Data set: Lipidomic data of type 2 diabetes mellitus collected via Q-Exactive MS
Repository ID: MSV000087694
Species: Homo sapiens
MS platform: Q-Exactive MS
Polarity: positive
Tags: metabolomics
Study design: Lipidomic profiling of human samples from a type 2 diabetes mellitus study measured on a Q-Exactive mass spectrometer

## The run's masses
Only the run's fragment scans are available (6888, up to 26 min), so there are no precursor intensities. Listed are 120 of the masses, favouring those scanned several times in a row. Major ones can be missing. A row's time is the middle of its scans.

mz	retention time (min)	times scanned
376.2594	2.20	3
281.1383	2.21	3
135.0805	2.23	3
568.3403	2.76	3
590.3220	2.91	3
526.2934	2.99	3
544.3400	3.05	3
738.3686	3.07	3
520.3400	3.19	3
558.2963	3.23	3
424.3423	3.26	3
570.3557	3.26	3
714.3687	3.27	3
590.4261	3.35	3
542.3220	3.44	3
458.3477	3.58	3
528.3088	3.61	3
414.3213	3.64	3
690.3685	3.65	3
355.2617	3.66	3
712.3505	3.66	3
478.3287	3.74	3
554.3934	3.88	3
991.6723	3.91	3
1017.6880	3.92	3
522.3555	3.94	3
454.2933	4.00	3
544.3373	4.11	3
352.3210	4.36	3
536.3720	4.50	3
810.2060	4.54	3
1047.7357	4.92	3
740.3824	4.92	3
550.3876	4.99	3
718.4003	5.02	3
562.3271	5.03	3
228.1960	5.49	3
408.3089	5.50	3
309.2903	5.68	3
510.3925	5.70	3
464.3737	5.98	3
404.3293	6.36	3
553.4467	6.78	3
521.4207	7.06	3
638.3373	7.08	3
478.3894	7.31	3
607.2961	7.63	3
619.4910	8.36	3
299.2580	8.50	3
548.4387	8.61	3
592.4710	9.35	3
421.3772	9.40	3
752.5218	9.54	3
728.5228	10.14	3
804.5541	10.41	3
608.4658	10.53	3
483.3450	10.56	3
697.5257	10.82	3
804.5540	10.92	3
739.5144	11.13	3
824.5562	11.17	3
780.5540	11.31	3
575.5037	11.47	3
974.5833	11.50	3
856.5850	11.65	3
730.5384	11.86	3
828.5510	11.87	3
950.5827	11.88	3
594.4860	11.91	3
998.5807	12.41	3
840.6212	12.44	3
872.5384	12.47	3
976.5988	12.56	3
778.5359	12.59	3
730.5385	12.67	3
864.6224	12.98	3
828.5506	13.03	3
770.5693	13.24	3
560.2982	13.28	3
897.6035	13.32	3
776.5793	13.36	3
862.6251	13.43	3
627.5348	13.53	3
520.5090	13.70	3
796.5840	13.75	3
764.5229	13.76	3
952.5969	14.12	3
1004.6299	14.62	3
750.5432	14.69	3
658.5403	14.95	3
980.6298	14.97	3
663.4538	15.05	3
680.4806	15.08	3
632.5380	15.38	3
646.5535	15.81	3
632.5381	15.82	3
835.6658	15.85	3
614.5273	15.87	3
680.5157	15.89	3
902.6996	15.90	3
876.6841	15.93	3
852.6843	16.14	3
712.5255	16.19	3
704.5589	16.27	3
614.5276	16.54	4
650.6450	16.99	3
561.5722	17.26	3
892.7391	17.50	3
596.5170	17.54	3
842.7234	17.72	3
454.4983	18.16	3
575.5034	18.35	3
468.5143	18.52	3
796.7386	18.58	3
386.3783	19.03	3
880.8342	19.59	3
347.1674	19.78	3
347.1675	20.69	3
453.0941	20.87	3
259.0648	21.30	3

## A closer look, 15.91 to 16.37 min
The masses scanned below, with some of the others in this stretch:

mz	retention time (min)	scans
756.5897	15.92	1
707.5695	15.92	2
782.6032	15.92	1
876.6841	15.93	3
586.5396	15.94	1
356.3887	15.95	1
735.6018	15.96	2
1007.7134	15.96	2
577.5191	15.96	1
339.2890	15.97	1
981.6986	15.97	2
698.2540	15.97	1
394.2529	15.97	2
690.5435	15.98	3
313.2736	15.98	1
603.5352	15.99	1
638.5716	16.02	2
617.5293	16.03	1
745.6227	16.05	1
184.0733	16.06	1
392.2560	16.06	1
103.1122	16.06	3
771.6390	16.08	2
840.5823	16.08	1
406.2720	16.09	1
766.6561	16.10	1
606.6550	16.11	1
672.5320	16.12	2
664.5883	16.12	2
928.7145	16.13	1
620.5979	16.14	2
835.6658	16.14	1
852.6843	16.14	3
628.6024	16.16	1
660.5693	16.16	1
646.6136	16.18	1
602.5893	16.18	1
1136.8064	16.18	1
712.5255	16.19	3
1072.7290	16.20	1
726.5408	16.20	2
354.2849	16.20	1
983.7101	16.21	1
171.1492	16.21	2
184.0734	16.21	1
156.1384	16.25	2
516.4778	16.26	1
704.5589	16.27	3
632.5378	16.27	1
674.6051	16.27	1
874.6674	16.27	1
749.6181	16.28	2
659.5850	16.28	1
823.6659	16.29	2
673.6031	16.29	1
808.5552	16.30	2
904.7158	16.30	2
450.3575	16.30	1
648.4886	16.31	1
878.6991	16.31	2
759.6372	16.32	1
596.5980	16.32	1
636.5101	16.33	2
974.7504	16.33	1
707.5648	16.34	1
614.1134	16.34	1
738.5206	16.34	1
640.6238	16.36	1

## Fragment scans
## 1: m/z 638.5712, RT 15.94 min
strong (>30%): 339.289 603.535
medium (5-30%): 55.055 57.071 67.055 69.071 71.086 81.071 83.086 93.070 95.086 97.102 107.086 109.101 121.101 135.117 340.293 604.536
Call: Lipid: DG 18:1_18:1 (C39H72O5, [M+NH4]+). Double-bond positions are not determined.
Peak assignments: 55.055: C4H7+ | 57.071: C4H9+ | 67.055: C5H7+ | 69.071: C5H9+ | 71.086: C5H11+ | 81.071: C6H9+ | 83.086: C6H11+ | 93.070: C7H9+ | 95.086: C7H11+ | 97.102: C7H13+ | 107.086: C8H11+ | 109.101: C8H13+ | 121.101: C9H13+ | 135.117: C10H15+

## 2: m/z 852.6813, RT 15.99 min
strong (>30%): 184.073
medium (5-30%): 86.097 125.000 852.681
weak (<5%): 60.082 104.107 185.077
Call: Level 3: PC O-42:4 | C50H94NO7P | [M+H]+.
Peak assignments: 86.097: C5H12N+ | 125.000: C2H6O4P+ | 184.073: C5H15NO4P+ | 852.681: precursor

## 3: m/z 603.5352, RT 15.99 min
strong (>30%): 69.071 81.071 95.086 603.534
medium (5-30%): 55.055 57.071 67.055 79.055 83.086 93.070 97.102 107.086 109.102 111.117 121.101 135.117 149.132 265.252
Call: Ion C39H71O4+, likely [M+H-H2O]+ of C39H72O5; structure open. Likely class: Glycerolipids.
Peak assignments: 55.055: C4H7+ | 57.071: C4H9+ | 67.055: C5H7+ | 69.071: C5H9+ | 79.055: C6H7+ | 81.071: C6H9+ | 83.086: C6H11+ | 93.070: C7H9+ | 95.086: C7H11+ | 97.102: C7H13+ | 107.086: C8H11+ | 109.102: C8H13+ | 111.117: C8H15+ | 121.101: C9H13+ | 135.117: C10H15+ | 149.132: C11H17+ | 603.534: precursor

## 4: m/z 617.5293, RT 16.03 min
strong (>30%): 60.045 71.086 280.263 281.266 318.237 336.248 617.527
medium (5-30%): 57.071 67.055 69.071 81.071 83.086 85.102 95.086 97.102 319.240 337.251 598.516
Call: By mass alone: 97.102 C7H13+, 95.086 C7H11+, 85.102 C6H13+, 83.086 C6H11+, 81.071 C6H9+, 71.086 C5H11+, 69.071 C5H9+, 67.055 C5H7+.

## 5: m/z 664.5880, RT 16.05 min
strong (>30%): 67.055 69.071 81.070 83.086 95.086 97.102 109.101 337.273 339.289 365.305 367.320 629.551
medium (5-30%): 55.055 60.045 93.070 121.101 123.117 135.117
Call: The ion is C41H78NO5+. Likely class: Glycerolipids.
Peak assignments: 55.055: C4H7+ | 67.055: C5H7+ | 69.071: C5H9+ | 81.070: C6H9+ | 83.086: C6H11+ | 93.070: C7H9+ | 95.086: C7H11+ | 97.102: C7H13+ | 109.101: C8H13+ | 121.101: C9H13+ | 123.117: C9H15+ | 135.117: C10H15+

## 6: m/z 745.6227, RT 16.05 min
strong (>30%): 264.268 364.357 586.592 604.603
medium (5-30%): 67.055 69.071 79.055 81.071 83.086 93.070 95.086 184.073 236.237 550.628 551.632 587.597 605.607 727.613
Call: The ion is C42H86N2O6P+.

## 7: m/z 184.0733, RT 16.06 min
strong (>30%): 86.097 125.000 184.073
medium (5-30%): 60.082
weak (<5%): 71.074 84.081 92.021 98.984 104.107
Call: The ion is C5H15NO4P+.
Peak assignments: 60.082: C3H10N+ | 84.081: C5H10N+ | 86.097: C5H12N+ loss of H3PO4 | 98.984: H4O4P+ loss of C5H11N | 125.000: C2H6O4P+ loss of C3H9N | 184.073: precursor

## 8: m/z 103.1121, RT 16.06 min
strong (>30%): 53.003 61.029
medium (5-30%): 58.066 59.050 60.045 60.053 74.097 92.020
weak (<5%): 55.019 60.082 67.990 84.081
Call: By mass alone: 74.097 C4H12N+, 59.050 C3H7O+, 58.066 C3H8N+.

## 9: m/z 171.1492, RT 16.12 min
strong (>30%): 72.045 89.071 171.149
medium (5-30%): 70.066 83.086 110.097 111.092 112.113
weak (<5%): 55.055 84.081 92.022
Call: Ion C9H19N2O+, likely [M+H]+ of C9H18N2O; structure open.
Chance of each structure for C9H18N2O [M+H]+: 3-Cyclohexyl-1,1-dimethylurea, CN(C)C(=O)NC1CCCCC1 28% | something else 72%
Peak assignments: 55.055: C4H7+ | 70.066: C4H8N+ | 72.045: C3H6NO+ loss of C6H13N | 83.086: C6H11+ loss of C3H8N2O | 89.071: C3H9N2O+ loss of C6H10 | 110.097: C7H12N+ loss of C2H7NO | 111.092: C6H11N2+ loss of C3H8O | 112.113: C7H14N+ loss of C2H5NO | 171.149: precursor

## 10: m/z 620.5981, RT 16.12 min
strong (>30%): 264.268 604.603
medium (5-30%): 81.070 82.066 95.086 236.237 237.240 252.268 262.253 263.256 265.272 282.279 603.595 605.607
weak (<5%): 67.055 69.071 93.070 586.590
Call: Level 3: Cer 18:1;O2/22:1 | C40H77NO3 | [M+H]+. Double-bond positions are not determined.
Peak assignments: 67.055: C5H7+ | 81.070: C6H9+ | 82.066: C5H8N+ | 95.086: C7H11+

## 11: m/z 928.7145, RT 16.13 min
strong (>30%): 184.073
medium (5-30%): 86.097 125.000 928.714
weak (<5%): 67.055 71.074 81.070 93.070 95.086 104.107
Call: Likely the lipid PC 48:6 (C56H100NO8P, [M+H-H2O]+).
Peak assignments: 81.070: C6H9+ | 86.097: C5H12N+ | 125.000: C2H6O4P+ | 184.073: C5H15NO4P+ | 928.714: precursor

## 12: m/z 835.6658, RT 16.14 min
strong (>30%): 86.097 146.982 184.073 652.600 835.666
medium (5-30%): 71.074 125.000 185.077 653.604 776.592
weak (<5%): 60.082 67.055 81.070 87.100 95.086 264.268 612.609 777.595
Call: The ion is C47H93N2NaO6P+. Likely class: Sphingolipids.
Peak assignments: 86.097: C5H12N+ | 835.666: precursor

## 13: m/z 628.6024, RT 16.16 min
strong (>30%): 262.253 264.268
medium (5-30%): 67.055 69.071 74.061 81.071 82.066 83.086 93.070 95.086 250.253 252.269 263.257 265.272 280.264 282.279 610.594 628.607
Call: The ion is C42H78NO2+.

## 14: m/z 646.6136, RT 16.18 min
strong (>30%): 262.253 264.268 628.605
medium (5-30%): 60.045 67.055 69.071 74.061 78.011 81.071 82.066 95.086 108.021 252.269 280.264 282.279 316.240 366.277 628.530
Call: Fragments are those of a ceramide. Mass fits Cer 42:3;O2, C42H79NO3, as [M+H]+. Only the total of carbons and double bonds is known.
Peak assignments: 60.045: C2H6NO+ | 67.055: C5H7+ | 69.071: C5H9+ | 74.061: C3H8NO+ | 81.071: C6H9+ | 82.066: C5H8N+ | 95.086: C7H11+ | 108.021: C6H4O2+• | 252.269: C17H34N+ | 316.240: C21H32O2+• | 628.605: C42H78NO2+ loss of H2O

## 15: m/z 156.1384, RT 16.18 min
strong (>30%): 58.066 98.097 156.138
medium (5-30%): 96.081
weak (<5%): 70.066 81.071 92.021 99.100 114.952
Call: Tentatively Triacetonamine, CC1(C)CC(=O)CC(C)(C)N1 (C9H17NO, [M+H]+).
Chance of each structure for C9H17NO [M+H]+: Triacetonamine, CC1(C)CC(=O)CC(C)(C)N1 66% | something else 34%
Peak assignments: 58.066: C3H8N+ loss of C6H10O | 70.066: C4H8N+ loss of C5H10O | 96.081: C6H10N+ loss of C3H8O | 98.097: C6H12N+ loss of C3H6O | 156.138: precursor

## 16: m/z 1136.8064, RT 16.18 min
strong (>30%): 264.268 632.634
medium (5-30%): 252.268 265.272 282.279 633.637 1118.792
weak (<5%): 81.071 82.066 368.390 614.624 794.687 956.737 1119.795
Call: The ion is C60H114NO18+.

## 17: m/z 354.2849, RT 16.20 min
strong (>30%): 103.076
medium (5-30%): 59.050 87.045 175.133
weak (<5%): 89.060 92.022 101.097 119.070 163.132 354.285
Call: Ion C17H40NO6+, likely [M+NH4]+ of C17H36O6; structure open. Likely class: Organooxygen compounds.
Chance of each structure for C17H36O6 [M+NH4]+: CCCCOCCOCCOCOCCOCCOCCCC 42% | something else 58%
Peak assignments: 59.050: C3H7O+ | 87.045: C4H7O2+ | 103.076: C5H11O2+ | 119.070: C5H11O3+ | 175.133: C9H19O3+ | 354.285: precursor

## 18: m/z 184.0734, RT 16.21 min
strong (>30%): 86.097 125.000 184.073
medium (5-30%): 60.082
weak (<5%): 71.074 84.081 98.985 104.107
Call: The ion is C5H15NO4P+. Possibly formed in the source.
Peak assignments: 60.082: C3H10N+ | 84.081: C5H10N+ | 86.097: C5H12N+ loss of H3PO4 | 98.985: H4O4P+ loss of C5H11N | 125.000: C2H6O4P+ loss of C3H9N | 184.073: precursor

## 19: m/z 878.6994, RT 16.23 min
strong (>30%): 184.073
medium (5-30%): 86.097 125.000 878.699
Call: [M+H]+ of PC O-44:5, C52H96NO7P (rule-based lipid annotation). Only the total of carbons and double bonds is known.
Peak assignments: 86.097: C5H12N+ | 125.000: C2H6O4P+ | 184.073: C5H15NO4P+ | 878.699: precursor

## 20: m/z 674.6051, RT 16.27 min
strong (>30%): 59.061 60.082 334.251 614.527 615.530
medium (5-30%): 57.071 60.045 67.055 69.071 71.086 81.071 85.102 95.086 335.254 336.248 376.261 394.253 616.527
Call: By mass alone: 95.086 C7H11+, 85.102 C6H13+, 81.071 C6H9+, 71.086 C5H11+, 69.071 C5H9+, 67.055 C5H7+.

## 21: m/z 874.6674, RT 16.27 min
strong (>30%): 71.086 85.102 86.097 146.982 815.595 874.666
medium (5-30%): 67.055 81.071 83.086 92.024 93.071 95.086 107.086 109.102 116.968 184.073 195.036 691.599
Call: Ion formula probably C50H94NNaO7P+.
Peak assignments: 67.055: C5H7+ | 71.086: C5H11+ | 81.071: C6H9+ | 83.086: C6H11+ | 85.102: C6H13+ | 86.097: C5H12N+ | 93.071: C7H9+ | 95.086: C7H11+ | 107.086: C8H11+ | 109.102: C8H13+ | 146.982: C2H5NaO4P+ | 815.595: C47H85NaO7P+ loss of C3H9N | 874.666: precursor

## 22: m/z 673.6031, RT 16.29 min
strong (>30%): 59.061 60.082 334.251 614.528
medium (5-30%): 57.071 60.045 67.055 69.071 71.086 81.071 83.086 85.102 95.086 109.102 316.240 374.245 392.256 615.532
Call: By mass alone: 109.102 C8H13+, 95.086 C7H11+, 85.102 C6H13+, 83.086 C6H11+, 81.071 C6H9+, 71.086 C5H11+, 69.071 C5H9+.

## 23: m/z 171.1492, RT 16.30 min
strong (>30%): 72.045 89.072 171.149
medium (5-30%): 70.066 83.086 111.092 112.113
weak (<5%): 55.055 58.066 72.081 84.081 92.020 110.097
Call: Ion C9H19N2O+, likely [M+H]+ of C9H18N2O; structure open.
Chance of each structure for C9H18N2O [M+H]+: 3-Cyclohexyl-1,1-dimethylurea, CN(C)C(=O)NC1CCCCC1 28% | something else 72%
Peak assignments: 70.066: C4H8N+ | 72.045: C3H6NO+ loss of C6H13N | 83.086: C6H11+ loss of C3H8N2O | 84.081: C5H10N+ loss of C4H9NO | 89.072: C3H9N2O+ loss of C6H10 | 110.097: C7H12N+ loss of C2H7NO | 111.092: C6H11N2+ loss of C3H8O | 112.113: C7H14N+ loss of C2H5NO | 171.149: precursor

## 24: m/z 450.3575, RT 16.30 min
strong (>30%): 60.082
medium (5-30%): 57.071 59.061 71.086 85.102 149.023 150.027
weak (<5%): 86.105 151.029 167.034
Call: By mass alone: 85.102 C6H13+, 71.086 C5H11+.

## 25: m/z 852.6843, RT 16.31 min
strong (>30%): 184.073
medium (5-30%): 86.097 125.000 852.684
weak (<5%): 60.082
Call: Level 3: PC O-42:4 | C50H94NO7P | [M+H]+.
Peak assignments: 86.097: C5H12N+ | 125.000: C2H6O4P+ | 184.073: C5H15NO4P+ | 852.684: precursor

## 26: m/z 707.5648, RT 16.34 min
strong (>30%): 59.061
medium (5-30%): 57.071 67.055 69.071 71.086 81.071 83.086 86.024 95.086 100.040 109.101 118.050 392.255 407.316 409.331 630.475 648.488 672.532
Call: By mass alone: 118.050 C4H8NO3+, 109.101 C8H13+, 100.040 C4H6NO2+, 95.086 C7H11+, 86.024 C3H4NO2+, 83.086 C6H11+, 81.071 C6H9+, 71.086 C5H11+, 69.071 C5H9+.

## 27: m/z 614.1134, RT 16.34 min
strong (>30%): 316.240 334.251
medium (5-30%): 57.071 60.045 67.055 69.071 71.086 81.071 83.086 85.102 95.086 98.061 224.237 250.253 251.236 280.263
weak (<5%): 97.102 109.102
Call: By mass alone: 98.061 C5H8NO+, 95.086 C7H11+, 85.102 C6H13+, 83.086 C6H11+, 81.071 C6H9+, 71.086 C5H11+, 69.071 C5H9+, 67.055 C5H7+.

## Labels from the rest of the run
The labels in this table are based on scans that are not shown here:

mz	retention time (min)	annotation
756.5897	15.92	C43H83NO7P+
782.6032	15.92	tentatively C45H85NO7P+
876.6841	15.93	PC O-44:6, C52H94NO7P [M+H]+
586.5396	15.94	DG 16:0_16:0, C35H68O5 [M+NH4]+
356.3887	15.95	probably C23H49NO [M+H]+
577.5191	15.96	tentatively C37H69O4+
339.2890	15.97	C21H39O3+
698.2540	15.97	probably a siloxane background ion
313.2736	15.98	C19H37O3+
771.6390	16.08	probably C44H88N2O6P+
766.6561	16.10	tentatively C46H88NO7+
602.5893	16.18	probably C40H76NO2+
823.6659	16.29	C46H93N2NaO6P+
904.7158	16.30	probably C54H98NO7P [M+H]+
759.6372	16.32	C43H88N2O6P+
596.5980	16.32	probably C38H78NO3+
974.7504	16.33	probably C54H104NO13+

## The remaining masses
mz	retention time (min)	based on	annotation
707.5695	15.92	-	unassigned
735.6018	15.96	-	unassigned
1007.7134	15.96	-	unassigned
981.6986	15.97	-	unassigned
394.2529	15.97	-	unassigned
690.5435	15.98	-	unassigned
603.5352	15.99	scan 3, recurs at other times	probably C39H72O5 [M+H-H2O]+ (perhaps background, or a peak's tail)
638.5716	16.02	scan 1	DG 18:1_18:1, C39H72O5 [M+NH4]+
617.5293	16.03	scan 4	unassigned
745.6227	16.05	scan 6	probably C42H86N2O6P+
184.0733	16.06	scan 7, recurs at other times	C5H15NO4P+ (perhaps background, or a peak's tail)
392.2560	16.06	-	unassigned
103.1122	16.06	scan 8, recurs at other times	unassigned (perhaps background, or a peak's tail)
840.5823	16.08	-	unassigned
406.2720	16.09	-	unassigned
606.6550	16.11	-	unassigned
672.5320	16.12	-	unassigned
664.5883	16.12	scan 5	C41H78NO5+
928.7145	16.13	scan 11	likely PC 48:6, C56H100NO8P [M+H-H2O]+
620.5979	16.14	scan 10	Cer 18:1;O2/22:1, C40H77NO3 [M+H]+
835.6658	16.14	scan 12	C47H93N2NaO6P+
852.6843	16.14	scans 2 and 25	PC O-42:4, C50H94NO7P [M+H]+
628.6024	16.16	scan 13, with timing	probably [M+H-H2O]+ of the molecule that gives 646.6136 (Cer 42:3;O2)
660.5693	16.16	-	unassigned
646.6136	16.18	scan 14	Cer 42:3;O2, C42H79NO3 [M+H]+
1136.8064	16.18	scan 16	probably C60H114NO18+
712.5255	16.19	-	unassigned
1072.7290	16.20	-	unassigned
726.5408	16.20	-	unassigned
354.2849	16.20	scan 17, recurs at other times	probably C17H36O6 [M+NH4]+ (perhaps background, or a peak's tail)
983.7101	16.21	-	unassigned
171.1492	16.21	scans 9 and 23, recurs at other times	probably C9H18N2O [M+H]+ (perhaps background, or a peak's tail)
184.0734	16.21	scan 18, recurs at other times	C5H15NO4P+ (perhaps background, or a peak's tail)
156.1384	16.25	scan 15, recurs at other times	tentatively Triacetonamine, C9H17NO [M+H]+, usually a lab contaminant (perhaps background, or a peak's tail)
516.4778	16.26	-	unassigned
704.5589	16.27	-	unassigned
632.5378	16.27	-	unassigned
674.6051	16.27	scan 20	unassigned
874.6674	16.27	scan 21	tentatively C50H94NNaO7P+
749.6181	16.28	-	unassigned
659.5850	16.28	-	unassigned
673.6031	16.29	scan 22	unassigned
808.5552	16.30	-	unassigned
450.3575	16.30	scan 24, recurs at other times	unassigned (perhaps background, or a peak's tail)
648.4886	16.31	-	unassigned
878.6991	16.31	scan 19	PC O-44:5, C52H96NO7P [M+H]+
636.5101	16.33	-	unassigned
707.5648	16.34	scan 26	unassigned
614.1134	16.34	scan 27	unassigned
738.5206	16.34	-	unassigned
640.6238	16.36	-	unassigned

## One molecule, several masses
- At 16.18 min, 2 masses probably come from one molecule, Cer 42:3;O2 (C42H79NO3): 646.6136 [M+H]+ and 628.6024 [M+H-H2O]+.